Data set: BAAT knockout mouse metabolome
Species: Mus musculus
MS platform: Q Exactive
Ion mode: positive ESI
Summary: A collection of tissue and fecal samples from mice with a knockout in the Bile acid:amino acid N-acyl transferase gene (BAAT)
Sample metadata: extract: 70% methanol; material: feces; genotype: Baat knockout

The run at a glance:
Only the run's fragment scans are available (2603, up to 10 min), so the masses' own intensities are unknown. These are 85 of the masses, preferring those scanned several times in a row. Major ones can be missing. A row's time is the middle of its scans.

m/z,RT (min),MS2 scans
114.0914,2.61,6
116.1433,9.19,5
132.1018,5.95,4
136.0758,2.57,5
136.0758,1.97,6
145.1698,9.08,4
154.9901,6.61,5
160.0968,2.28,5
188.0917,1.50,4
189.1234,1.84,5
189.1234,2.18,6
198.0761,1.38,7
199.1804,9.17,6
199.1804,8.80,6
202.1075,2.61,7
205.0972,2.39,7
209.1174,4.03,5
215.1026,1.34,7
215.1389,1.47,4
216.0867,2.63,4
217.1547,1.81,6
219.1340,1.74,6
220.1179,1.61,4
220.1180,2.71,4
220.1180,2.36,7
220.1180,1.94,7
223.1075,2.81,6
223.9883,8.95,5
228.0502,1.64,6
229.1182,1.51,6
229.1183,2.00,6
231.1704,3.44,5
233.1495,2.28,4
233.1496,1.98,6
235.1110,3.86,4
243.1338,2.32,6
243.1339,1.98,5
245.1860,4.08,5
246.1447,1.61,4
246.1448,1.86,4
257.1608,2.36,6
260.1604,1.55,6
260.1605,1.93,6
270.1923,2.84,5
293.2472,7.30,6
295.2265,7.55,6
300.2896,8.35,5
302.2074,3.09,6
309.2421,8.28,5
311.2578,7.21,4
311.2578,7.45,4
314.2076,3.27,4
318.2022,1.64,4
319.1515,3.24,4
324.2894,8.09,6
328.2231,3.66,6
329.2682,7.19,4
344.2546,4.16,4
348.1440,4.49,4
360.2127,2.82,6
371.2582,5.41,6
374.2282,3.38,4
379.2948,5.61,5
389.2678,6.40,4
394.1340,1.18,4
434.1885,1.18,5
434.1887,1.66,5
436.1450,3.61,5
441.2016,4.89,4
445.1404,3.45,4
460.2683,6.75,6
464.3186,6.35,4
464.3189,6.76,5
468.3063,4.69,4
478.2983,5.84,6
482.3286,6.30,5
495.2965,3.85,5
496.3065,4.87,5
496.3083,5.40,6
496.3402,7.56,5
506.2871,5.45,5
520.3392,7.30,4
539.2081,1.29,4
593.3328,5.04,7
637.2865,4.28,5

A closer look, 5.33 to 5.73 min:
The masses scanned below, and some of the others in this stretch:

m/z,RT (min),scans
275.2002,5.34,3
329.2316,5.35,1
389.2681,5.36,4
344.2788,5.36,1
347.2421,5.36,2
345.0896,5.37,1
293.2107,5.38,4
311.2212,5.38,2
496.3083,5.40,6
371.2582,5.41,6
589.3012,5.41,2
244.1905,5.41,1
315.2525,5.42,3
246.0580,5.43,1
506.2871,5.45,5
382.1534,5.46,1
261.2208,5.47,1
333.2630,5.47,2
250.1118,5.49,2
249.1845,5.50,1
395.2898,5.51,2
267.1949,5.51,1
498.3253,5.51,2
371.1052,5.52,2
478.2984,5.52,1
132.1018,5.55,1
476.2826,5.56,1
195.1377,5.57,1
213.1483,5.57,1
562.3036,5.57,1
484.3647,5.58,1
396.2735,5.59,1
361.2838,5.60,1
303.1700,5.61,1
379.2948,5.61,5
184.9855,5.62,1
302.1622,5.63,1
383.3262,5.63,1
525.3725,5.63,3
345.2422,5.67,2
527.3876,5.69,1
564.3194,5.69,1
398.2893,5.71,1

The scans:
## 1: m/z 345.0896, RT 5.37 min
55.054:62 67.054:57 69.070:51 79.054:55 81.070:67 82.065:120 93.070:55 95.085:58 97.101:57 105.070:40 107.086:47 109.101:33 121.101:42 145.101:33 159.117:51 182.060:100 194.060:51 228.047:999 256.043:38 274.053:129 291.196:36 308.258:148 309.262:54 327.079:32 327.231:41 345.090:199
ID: Ion C17H17N2O4S+, likely [M+H]+ of C17H16N2O4S; structure open.
Fragment ions:
- 345.090 C17H17N2O4S+ (precursor)
- 274.053 C14H12NO3S+ (loss of C3H5NO)
- 228.047 C13H10NOS+
- 194.060 C13H8NO+
- 182.060 C12H8NO+
- 121.101 C9H13+
- 107.086 C8H11+
- 105.070 C8H9+
- 95.085 C7H11+
- 93.070 C7H9+
- 82.065 C5H8N+
- 81.070 C6H9+
- 79.054 C6H7+
- 69.070 C5H9+
- 67.054 C5H7+
- 55.054 C4H7+

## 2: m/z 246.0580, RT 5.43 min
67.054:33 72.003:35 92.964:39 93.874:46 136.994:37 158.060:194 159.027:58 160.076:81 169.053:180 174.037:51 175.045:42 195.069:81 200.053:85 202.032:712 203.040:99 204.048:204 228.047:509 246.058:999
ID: Ion C13H12NO2S+, likely [M+H]+ of C13H11NO2S; structure open.
Fragment ions:
- 246.058 C13H12NO2S+ (precursor)
- 228.047 C13H10NOS+ (loss of H2O)
- 204.048 C11H10NOS+ (loss of C2H2O)
- 203.040 C11H9NOS+•
- 202.032 C11H8NOS+ (loss of C2H4O)
- 200.053 C12H10NS+ (loss of CH2O2)
- 174.037 C10H8NS+ (loss of C3H4O2)
- 169.053 C11H7NO+•
- 160.076 C10H10NO+ (loss of C3H2OS)
- 159.027 C10H7S+ (loss of C3H5NO2)
- 158.060 C10H8NO+ (loss of C3H4OS)
- 67.054 C5H7+

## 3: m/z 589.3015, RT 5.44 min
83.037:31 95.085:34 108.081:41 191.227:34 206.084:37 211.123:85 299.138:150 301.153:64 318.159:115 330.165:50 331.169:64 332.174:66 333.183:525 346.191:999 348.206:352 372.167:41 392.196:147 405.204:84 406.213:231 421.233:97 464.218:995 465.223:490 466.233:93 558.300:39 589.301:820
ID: Ion C33H41N4O6+, likely [M+H]+ of C33H40N4O6; structure open.
Possible structures for C33H40N4O6 [M+H]+ (probability):
- CC=C1C(=CC2=NC(=Cc3[nH]c(CC4NC(=O)C(CC)=C4C)c(C)c3CCC(=O)O)C(CCC(=O)O)=C2C)NC(=O)C1C (in silico), p=0.10
- not listed, p=0.90
Fragment ions:
- 589.301 C33H41N4O6+ (precursor)
- 466.233 C26H32N3O5+
- 464.218 C26H30N3O5+
- 421.233 C22H33N2O6+
- 406.213 C24H28N3O3+
- 392.196 C23H26N3O3+
- 348.206 C22H26N3O+
- 346.191 C22H24N3O+
- 333.183 C21H23N3O+•
- 332.174 C21H22N3O+
- 331.169 C23H23O2+
- 330.165 C14H24N3O6+
- 318.159 C20H20N3O+
- 301.153 C17H21N2O3+
- 299.138 C17H19N2O3+
- 211.123 C14H15N2+
- 108.081 C7H10N+

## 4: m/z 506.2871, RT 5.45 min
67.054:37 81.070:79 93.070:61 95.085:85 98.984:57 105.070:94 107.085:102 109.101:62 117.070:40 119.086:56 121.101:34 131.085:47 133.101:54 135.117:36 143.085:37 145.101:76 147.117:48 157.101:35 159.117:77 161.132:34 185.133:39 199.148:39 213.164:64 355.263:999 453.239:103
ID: Tentative composition C24H45NO8P+. This scan alone may not settle the call.
Fragment ions:
- 453.239 C24H38O6P+ (loss of 2 H2O + NH3)
- 213.164 C16H21+
- 159.117 C12H15+
- 147.117 C11H15+
- 145.101 C11H13+
- 133.101 C10H13+
- 131.085 C10H11+
- 119.086 C9H11+
- 117.070 C9H9+
- 109.101 C8H13+
- 107.085 C8H11+
- 105.070 C8H9+
- 98.984 H4O4P+
- 95.085 C7H11+
- 93.070 C7H9+
- 81.070 C6H9+

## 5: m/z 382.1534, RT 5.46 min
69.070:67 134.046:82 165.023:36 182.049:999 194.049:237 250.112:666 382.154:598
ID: [M+H]+ of C16H23N5O4S, probably CSc1nc(NCC=C(C)C)c2ncn(C3OC(CO)C(O)C3O)c2n1.
Possible structures for C16H23N5O4S [M+H]+ (probability):
- CSc1nc(NCC=C(C)C)c2ncn(C3OC(CO)C(O)C3O)c2n1, p=0.78
- not listed, p=0.22
Fragment ions:
- 382.154 C16H24N5O4S+ (precursor)
- 250.112 C11H16N5S+
- 194.049 C7H8N5S+
- 182.049 C6H8N5S+
- 134.046 C5H4N5+
- 69.070 C5H9+

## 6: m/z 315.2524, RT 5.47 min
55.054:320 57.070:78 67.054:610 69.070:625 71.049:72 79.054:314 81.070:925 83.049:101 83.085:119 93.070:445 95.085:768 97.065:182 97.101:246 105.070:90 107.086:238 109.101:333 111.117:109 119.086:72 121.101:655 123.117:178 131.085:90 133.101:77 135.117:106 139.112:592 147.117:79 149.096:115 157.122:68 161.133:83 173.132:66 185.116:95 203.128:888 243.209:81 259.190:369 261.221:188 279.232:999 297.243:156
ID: Tentatively the lipid FA 18:1;O2 (C18H34O4, [M+H]+).
Fragment ions:
- 297.243 C18H33O3+ (loss of H2O)
- 279.232 C18H31O2+ (loss of 2 H2O)
- 261.221 C18H29O+ (loss of 3 H2O)
- 259.190 C14H27O4+ (loss of C4H8)
- 203.128 C10H19O4+
- 185.116 C10H17O3+
- 173.132 C13H17+
- 161.133 C12H17+
- 157.122 C9H17O2+
- 149.096 C10H13O+
- 147.117 C11H15+
- 139.112 C9H15O+
- 135.117 C10H15+
- 133.101 C10H13+
- 131.085 C10H11+
- 123.117 C9H15+
- 121.101 C9H13+
- 119.086 C9H11+
- 111.117 C8H15+
- 109.101 C8H13+
- 107.086 C8H11+
- 105.070 C8H9+
- 97.101 C7H13+
- 97.065 C6H9O+
- 95.085 C7H11+
- 93.070 C7H9+
- 83.085 C6H11+
- 83.049 C5H7O+
- 81.070 C6H9+
- 79.054 C6H7+
- 71.049 C4H7O+
- 69.070 C5H9+
- 67.054 C5H7+
- 57.070 C4H9+
- 55.054 C4H7+

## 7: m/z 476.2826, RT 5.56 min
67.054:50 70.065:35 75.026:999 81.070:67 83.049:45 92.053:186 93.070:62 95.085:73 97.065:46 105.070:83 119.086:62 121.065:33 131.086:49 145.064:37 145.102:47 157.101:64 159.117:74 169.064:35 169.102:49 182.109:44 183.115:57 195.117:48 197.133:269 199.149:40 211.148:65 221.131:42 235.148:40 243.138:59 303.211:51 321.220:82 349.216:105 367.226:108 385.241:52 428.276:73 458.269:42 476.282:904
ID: Ion C27H42NO4S+, likely [M+H]+ of C27H41NO4S; structure open. Class: Steroids and steroid derivatives.
Possible structures for C27H41NO4S [M+H]+ (probability):
- CSCCNC(=O)CCC(C)C1CCC2C3CC(=O)C4CC(=O)CCC4(C)C3CC(=O)C12C (in silico), p=0.17
- CSCCNC(=O)CCC(C)C1CCC2C3C(=O)CC4CC(=O)CCC4(C)C3CC(=O)C12C (in silico), p=0.06
- not listed, p=0.77
Fragment ions:
- 476.282 C27H42NO4S+ (precursor)
- 385.241 C21H37O4S+ (loss of C6H5N)
- 367.226 C24H31O3+
- 349.216 C24H29O2+
- 321.220 C23H29O+
- 243.138 C16H19O2+
- 235.148 C18H19+
- 211.148 C16H19+
- 197.133 C15H17+
- 195.117 C15H15+
- 169.102 C13H13+
- 159.117 C12H15+
- 157.101 C12H13+
- 145.102 C11H13+
- 131.086 C10H11+
- 119.086 C9H11+
- 105.070 C8H9+
- 97.065 C6H9O+
- 95.085 C7H11+
- 93.070 C7H9+
- 92.053 C3H10NS+
- 83.049 C5H7O+
- 81.070 C6H9+
- 75.026 C3H7S+
- 67.054 C5H7+

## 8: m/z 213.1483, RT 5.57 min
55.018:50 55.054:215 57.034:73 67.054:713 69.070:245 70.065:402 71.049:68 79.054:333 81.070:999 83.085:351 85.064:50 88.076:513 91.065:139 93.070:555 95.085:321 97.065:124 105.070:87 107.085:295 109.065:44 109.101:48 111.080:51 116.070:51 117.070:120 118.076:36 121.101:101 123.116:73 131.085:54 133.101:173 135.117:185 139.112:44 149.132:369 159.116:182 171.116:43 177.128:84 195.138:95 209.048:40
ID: Losses from the precursor: 3 H2O to 159.116, CH2O2 + H2O to 149.132. Fragments with one fitting formula: 149.132 C11H17+, 135.117 C10H15+, 123.116 C9H15+, 121.101 C9H13+, 111.080 C7H11O+, 107.085 C8H11+, 97.065 C6H9O+, 95.085 C7H11+, 93.070 C7H9+, 85.064 C5H9O+, 83.085 C6H11+, 81.070 C6H9+, 79.054 C6H7+, 71.049 C4H7O+, 69.070 C5H9+, 67.054 C5H7+, 57.034 C3H5O+, 55.054 C4H7+, 55.018 C3H3O+.

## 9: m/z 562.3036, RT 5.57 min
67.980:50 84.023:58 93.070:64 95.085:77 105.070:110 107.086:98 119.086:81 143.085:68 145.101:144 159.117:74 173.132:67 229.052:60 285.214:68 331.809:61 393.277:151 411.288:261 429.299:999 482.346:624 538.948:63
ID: Tentative composition C27H48NO9S+.

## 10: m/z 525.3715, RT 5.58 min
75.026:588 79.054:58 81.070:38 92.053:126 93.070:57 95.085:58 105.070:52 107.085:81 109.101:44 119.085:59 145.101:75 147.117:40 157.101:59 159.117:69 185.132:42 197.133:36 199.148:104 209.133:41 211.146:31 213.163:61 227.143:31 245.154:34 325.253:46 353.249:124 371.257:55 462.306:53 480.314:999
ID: Losses from the precursor: C2H7N to 480.314. Formula candidates: C29H53N2O4S+ 0.61. If C29H53N2O4S+: assigned product ions: 480.314 C27H46NO4S+, 213.163 C16H21+, 209.133 C16H17+, 199.148 C15H19+, 185.132 C14H17+, 159.117 C12H15+, 157.101 C12H13+, 145.101 C11H13+, 119.085 C9H11+, 109.101 C8H13+, 107.085 C8H11+, 105.070 C8H9+, 95.085 C7H11+, 93.070 C7H9+, 92.053 C3H10NS+, 79.054 C6H7+, 75.026 C3H7S+.

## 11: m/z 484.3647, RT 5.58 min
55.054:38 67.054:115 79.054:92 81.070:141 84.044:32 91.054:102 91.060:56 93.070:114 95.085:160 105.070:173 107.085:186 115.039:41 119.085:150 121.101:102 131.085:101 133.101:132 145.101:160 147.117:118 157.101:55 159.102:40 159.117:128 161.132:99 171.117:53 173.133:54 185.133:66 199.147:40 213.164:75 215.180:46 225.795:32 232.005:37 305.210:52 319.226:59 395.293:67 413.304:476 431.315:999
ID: Ion C27H50NO6+, likely [M+NH4]+ of C27H46O6; structure open. Class: Steroids and steroid derivatives.
Possible structures for C27H46O6 [M+NH4]+ (probability):
- CC(CCC(O)C(C)C(=O)O)C1CCC2C3C(O)CC4CC(O)CCC4(C)C3CC(O)C12C, p=0.16
- CC(CCCC(CO)C(=O)O)C1CCC2C3C(O)CC4CC(O)CCC4(C)C3CC(O)C12C, p=0.15
- CC(CC(O)CC(C)C1CCC2C3C(O)CC4CC(O)CCC4(C)C3CC(O)C12C)C(=O)O, p=0.09
- CC(CCCC(C)C1CCC2C3C(O)C(O)C4CC(O)CCC4(C)C3CC(O)C12C)C(=O)O, p=0.04
- CC(CCC(O)C(C)C1CCC2C3C(O)CC4CC(O)CCC4(C)C3CC(O)C12C)C(=O)O, p=0.03
- not listed, p=0.53
Fragment ions:
- 431.315 C27H43O4+ (loss of 2 H2O + NH3)
- 413.304 C27H41O3+
- 395.293 C27H39O2+
- 213.164 C16H21+
- 185.133 C14H17+
- 173.133 C13H17+
- 171.117 C13H15+
- 161.132 C12H17+
- 159.117 C12H15+
- 159.102 C8H15O3+
- 157.101 C12H13+
- 147.117 C11H15+
- 145.101 C11H13+
- 133.101 C10H13+
- 131.085 C10H11+
- 121.101 C9H13+
- 119.085 C9H11+
- 115.039 C5H7O3+
- 107.085 C8H11+
- 105.070 C8H9+
- 95.085 C7H11+
- 93.070 C7H9+
- 91.054 C7H7+
- 81.070 C6H9+
- 79.054 C6H7+
- 67.054 C5H7+

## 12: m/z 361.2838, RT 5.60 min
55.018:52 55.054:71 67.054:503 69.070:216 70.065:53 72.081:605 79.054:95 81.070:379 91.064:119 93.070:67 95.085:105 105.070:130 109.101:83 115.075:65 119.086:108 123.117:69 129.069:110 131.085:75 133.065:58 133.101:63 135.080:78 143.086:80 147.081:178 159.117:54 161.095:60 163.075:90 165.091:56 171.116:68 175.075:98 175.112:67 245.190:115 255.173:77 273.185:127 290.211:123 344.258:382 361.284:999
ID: Tentative composition C22H37N2O2+.
Fragment ions:
- 361.284 C22H37N2O2+ (precursor)
- 344.258 C22H34NO2+ (loss of NH3)
- 290.211 C18H28NO2+ (loss of C4H9N)
- 273.185 C18H25O2+ (loss of C4H12N2)
- 245.190 C17H25O+
- 175.112 C12H15O+
- 175.075 C11H11O2+
- 171.116 C13H15+
- 165.091 C10H13O2+
- 163.075 C10H11O2+
- 161.095 C11H13O+
- 159.117 C12H15+
- 147.081 C10H11O+
- 143.086 C11H11+
- 135.080 C9H11O+
- 133.101 C10H13+
- 133.065 C9H9O+
- 131.085 C10H11+
- 129.069 C10H9+
- 123.117 C9H15+
- 119.086 C9H11+
- 115.075 C6H11O2+
- 109.101 C8H13+
- 105.070 C8H9+
- 95.085 C7H11+
- 93.070 C7H9+
- 81.070 C6H9+
- 79.054 C6H7+
- 72.081 C4H10N+
- 70.065 C4H8N+
- 69.070 C5H9+
- 67.054 C5H7+
- 55.054 C4H7+
- 55.018 C3H3O+

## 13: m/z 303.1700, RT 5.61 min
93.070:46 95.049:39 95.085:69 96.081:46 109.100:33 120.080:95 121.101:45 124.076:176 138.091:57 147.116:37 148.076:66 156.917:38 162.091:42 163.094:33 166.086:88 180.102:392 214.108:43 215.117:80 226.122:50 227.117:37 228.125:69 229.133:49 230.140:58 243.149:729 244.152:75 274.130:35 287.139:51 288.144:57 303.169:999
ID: Tentatively CCC1=C(C)C(=O)NC1=Cc1[nH]c(C)c(CCC(=O)O)c1C or a related isomer (C17H22N2O3, [M+H]+).
Possible structures for C17H22N2O3 [M+H]+ (probability):
- CCC1=C(C)C(=O)NC1=Cc1[nH]c(C)c(CCC(=O)O)c1C, p=0.36
- CCC1=C(CC)C(=Cc2[nH]cc(CCC(=O)O)c2C)NC1=O, p=0.03
- not listed, p=0.61
Fragment ions:
- 303.169 C17H23N2O3+ (precursor)
- 287.139 C16H19N2O3+ (loss of CH4)
- 243.149 C15H19N2O+ (loss of C2H4O2)
- 229.133 C14H17N2O+ (loss of C3H6O2)
- 227.117 C14H15N2O+ (loss of C3H8O2)
- 226.122 C15H16NO+ (loss of C2H7NO2)
- 215.117 C13H15N2O+ (loss of C4H8O2)
- 180.102 C10H14NO2+
- 166.086 C9H12NO2+
- 162.091 C10H12NO+
- 148.076 C9H10NO+
- 147.116 C11H15+
- 138.091 C8H12NO+
- 124.076 C7H10NO+
- 121.101 C9H13+
- 120.080 C8H10N+
- 109.100 C8H13+
- 96.081 C6H10N+
- 95.085 C7H11+
- 95.049 C6H7O+
- 93.070 C7H9+

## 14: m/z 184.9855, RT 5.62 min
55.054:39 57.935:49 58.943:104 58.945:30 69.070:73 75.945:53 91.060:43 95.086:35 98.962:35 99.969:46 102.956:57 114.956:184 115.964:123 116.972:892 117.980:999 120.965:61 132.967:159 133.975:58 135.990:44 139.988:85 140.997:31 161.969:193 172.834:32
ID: Reads as inorganic or metal-containing ion.

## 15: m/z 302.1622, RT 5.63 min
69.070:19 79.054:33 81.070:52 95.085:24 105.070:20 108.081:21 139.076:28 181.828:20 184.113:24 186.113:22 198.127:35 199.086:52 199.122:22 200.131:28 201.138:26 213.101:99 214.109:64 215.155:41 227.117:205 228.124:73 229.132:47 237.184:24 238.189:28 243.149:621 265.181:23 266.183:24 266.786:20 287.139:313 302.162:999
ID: Fragments with one fitting formula: 81.070 C6H9+, 79.054 C6H7+.

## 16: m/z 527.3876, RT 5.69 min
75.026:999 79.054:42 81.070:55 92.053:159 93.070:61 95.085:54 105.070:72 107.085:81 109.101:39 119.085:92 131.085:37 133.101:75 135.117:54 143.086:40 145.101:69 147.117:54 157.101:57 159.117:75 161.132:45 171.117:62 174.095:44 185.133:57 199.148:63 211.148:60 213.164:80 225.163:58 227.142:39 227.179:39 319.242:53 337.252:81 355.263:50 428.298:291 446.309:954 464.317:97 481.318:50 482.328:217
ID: Ion C29H55N2O4S+, likely [M+NH4]+ of C29H51NO4S; structure open.
Fragment ions:
- 482.328 C27H48NO4S+ (loss of C2H7N)
- 446.309 C27H44NO2S+
- 428.298 C27H42NOS+
- 337.252 C16H37N2O3S+
- 319.242 C16H35N2O2S+
- 225.163 C17H21+
- 213.164 C16H21+
- 211.148 C16H19+
- 199.148 C15H19+
- 185.133 C14H17+
- 174.095 C8H16NOS+
- 171.117 C13H15+
- 161.132 C12H17+
- 159.117 C12H15+
- 157.101 C12H13+
- 147.117 C11H15+
- 145.101 C11H13+
- 143.086 C11H11+
- 135.117 C10H15+
- 133.101 C10H13+
- 119.085 C9H11+
- 107.085 C8H11+
- 105.070 C8H9+
- 95.085 C7H11+
- 93.070 C7H9+
- 92.053 C3H10NS+
- 81.070 C6H9+
- 79.054 C6H7+
- 75.026 C3H7S+

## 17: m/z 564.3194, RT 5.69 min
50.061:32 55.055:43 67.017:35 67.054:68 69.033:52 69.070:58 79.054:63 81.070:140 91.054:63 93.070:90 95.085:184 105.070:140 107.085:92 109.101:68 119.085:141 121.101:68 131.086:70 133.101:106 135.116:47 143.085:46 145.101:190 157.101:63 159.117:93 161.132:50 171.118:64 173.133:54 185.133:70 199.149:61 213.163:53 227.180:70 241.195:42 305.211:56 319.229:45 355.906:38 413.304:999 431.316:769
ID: Ion C27H50NO9S+, likely [M+NH4]+ of C27H46O9S; structure open.

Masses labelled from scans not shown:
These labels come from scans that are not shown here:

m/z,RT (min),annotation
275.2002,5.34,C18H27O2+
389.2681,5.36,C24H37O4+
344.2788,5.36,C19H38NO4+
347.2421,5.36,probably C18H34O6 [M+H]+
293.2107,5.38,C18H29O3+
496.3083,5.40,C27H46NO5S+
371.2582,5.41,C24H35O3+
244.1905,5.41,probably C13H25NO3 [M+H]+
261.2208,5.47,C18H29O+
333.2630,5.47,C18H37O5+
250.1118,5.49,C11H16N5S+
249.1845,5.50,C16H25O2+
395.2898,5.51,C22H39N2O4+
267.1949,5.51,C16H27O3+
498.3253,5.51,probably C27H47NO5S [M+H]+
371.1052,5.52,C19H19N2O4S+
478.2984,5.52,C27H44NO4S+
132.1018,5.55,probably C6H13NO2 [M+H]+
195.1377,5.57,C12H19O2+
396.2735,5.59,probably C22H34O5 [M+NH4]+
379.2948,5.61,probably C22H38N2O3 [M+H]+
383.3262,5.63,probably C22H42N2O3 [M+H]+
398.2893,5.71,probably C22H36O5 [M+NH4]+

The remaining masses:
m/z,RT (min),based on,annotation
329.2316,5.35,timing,probably [M+H-H2O]+ of the molecule that gives 347.2421 (C18H34O6)
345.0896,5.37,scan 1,probably C17H16N2O4S [M+H]+
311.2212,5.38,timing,probably [M+H-2H2O]+ of the molecule that gives 347.2421 (C18H34O6)
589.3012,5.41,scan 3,probably C33H40N4O6 [M+H]+
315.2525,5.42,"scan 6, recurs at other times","tentatively FA 18:1;O2, C18H34O4 [M+H]+ (perhaps background, or a peak's tail)"
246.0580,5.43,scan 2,probably C13H11NO2S [M+H]+
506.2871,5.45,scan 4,tentatively C24H45NO8P+
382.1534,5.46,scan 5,"likely CSc1nc(NCC=C(C)C)c2ncn(C3OC(CO)C(O)C3O)c2n1, C16H23N5O4S [M+H]+"
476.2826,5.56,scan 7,probably C27H41NO4S [M+H]+
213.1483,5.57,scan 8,no label
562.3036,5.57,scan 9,tentatively C27H48NO9S+
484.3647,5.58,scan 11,probably C27H46O6 [M+NH4]+
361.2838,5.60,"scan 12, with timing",probably [M+H-H2O]+ of the molecule that gives 379.2948 (C22H38N2O3)
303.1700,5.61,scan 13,"tentatively CCC1=C(C)C(=O)NC1=Cc1[nH]c(C)c(CCC(=O)O)c1C or an isomer, C17H22N2O3 [M+H]+"
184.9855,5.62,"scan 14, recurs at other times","probably an inorganic or metal-containing ion (perhaps background, or a peak's tail)"
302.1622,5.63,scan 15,no label
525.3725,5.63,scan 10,no label
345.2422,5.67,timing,probably [M+H-2H2O]+ of the molecule that gives 398.2893 (C22H36O5)
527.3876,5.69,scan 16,probably C29H51NO4S [M+NH4]+
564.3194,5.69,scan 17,probably C27H46O9S [M+NH4]+

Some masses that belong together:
- At 5.36 min, 3 masses probably come from one molecule, C18H34O6: 347.2421 [M+H]+, 329.2316 [M+H-H2O]+ and 311.2212 [M+H-2H2O]+.
- At 5.61 min, 2 masses probably come from one molecule, C22H38N2O3: 379.2948 [M+H]+ and 361.2838 [M+H-H2O]+.
- At 5.71 min, 2 masses probably come from one molecule, C22H36O5: 398.2893 [M+NH4]+ and 345.2422 [M+H-2H2O]+.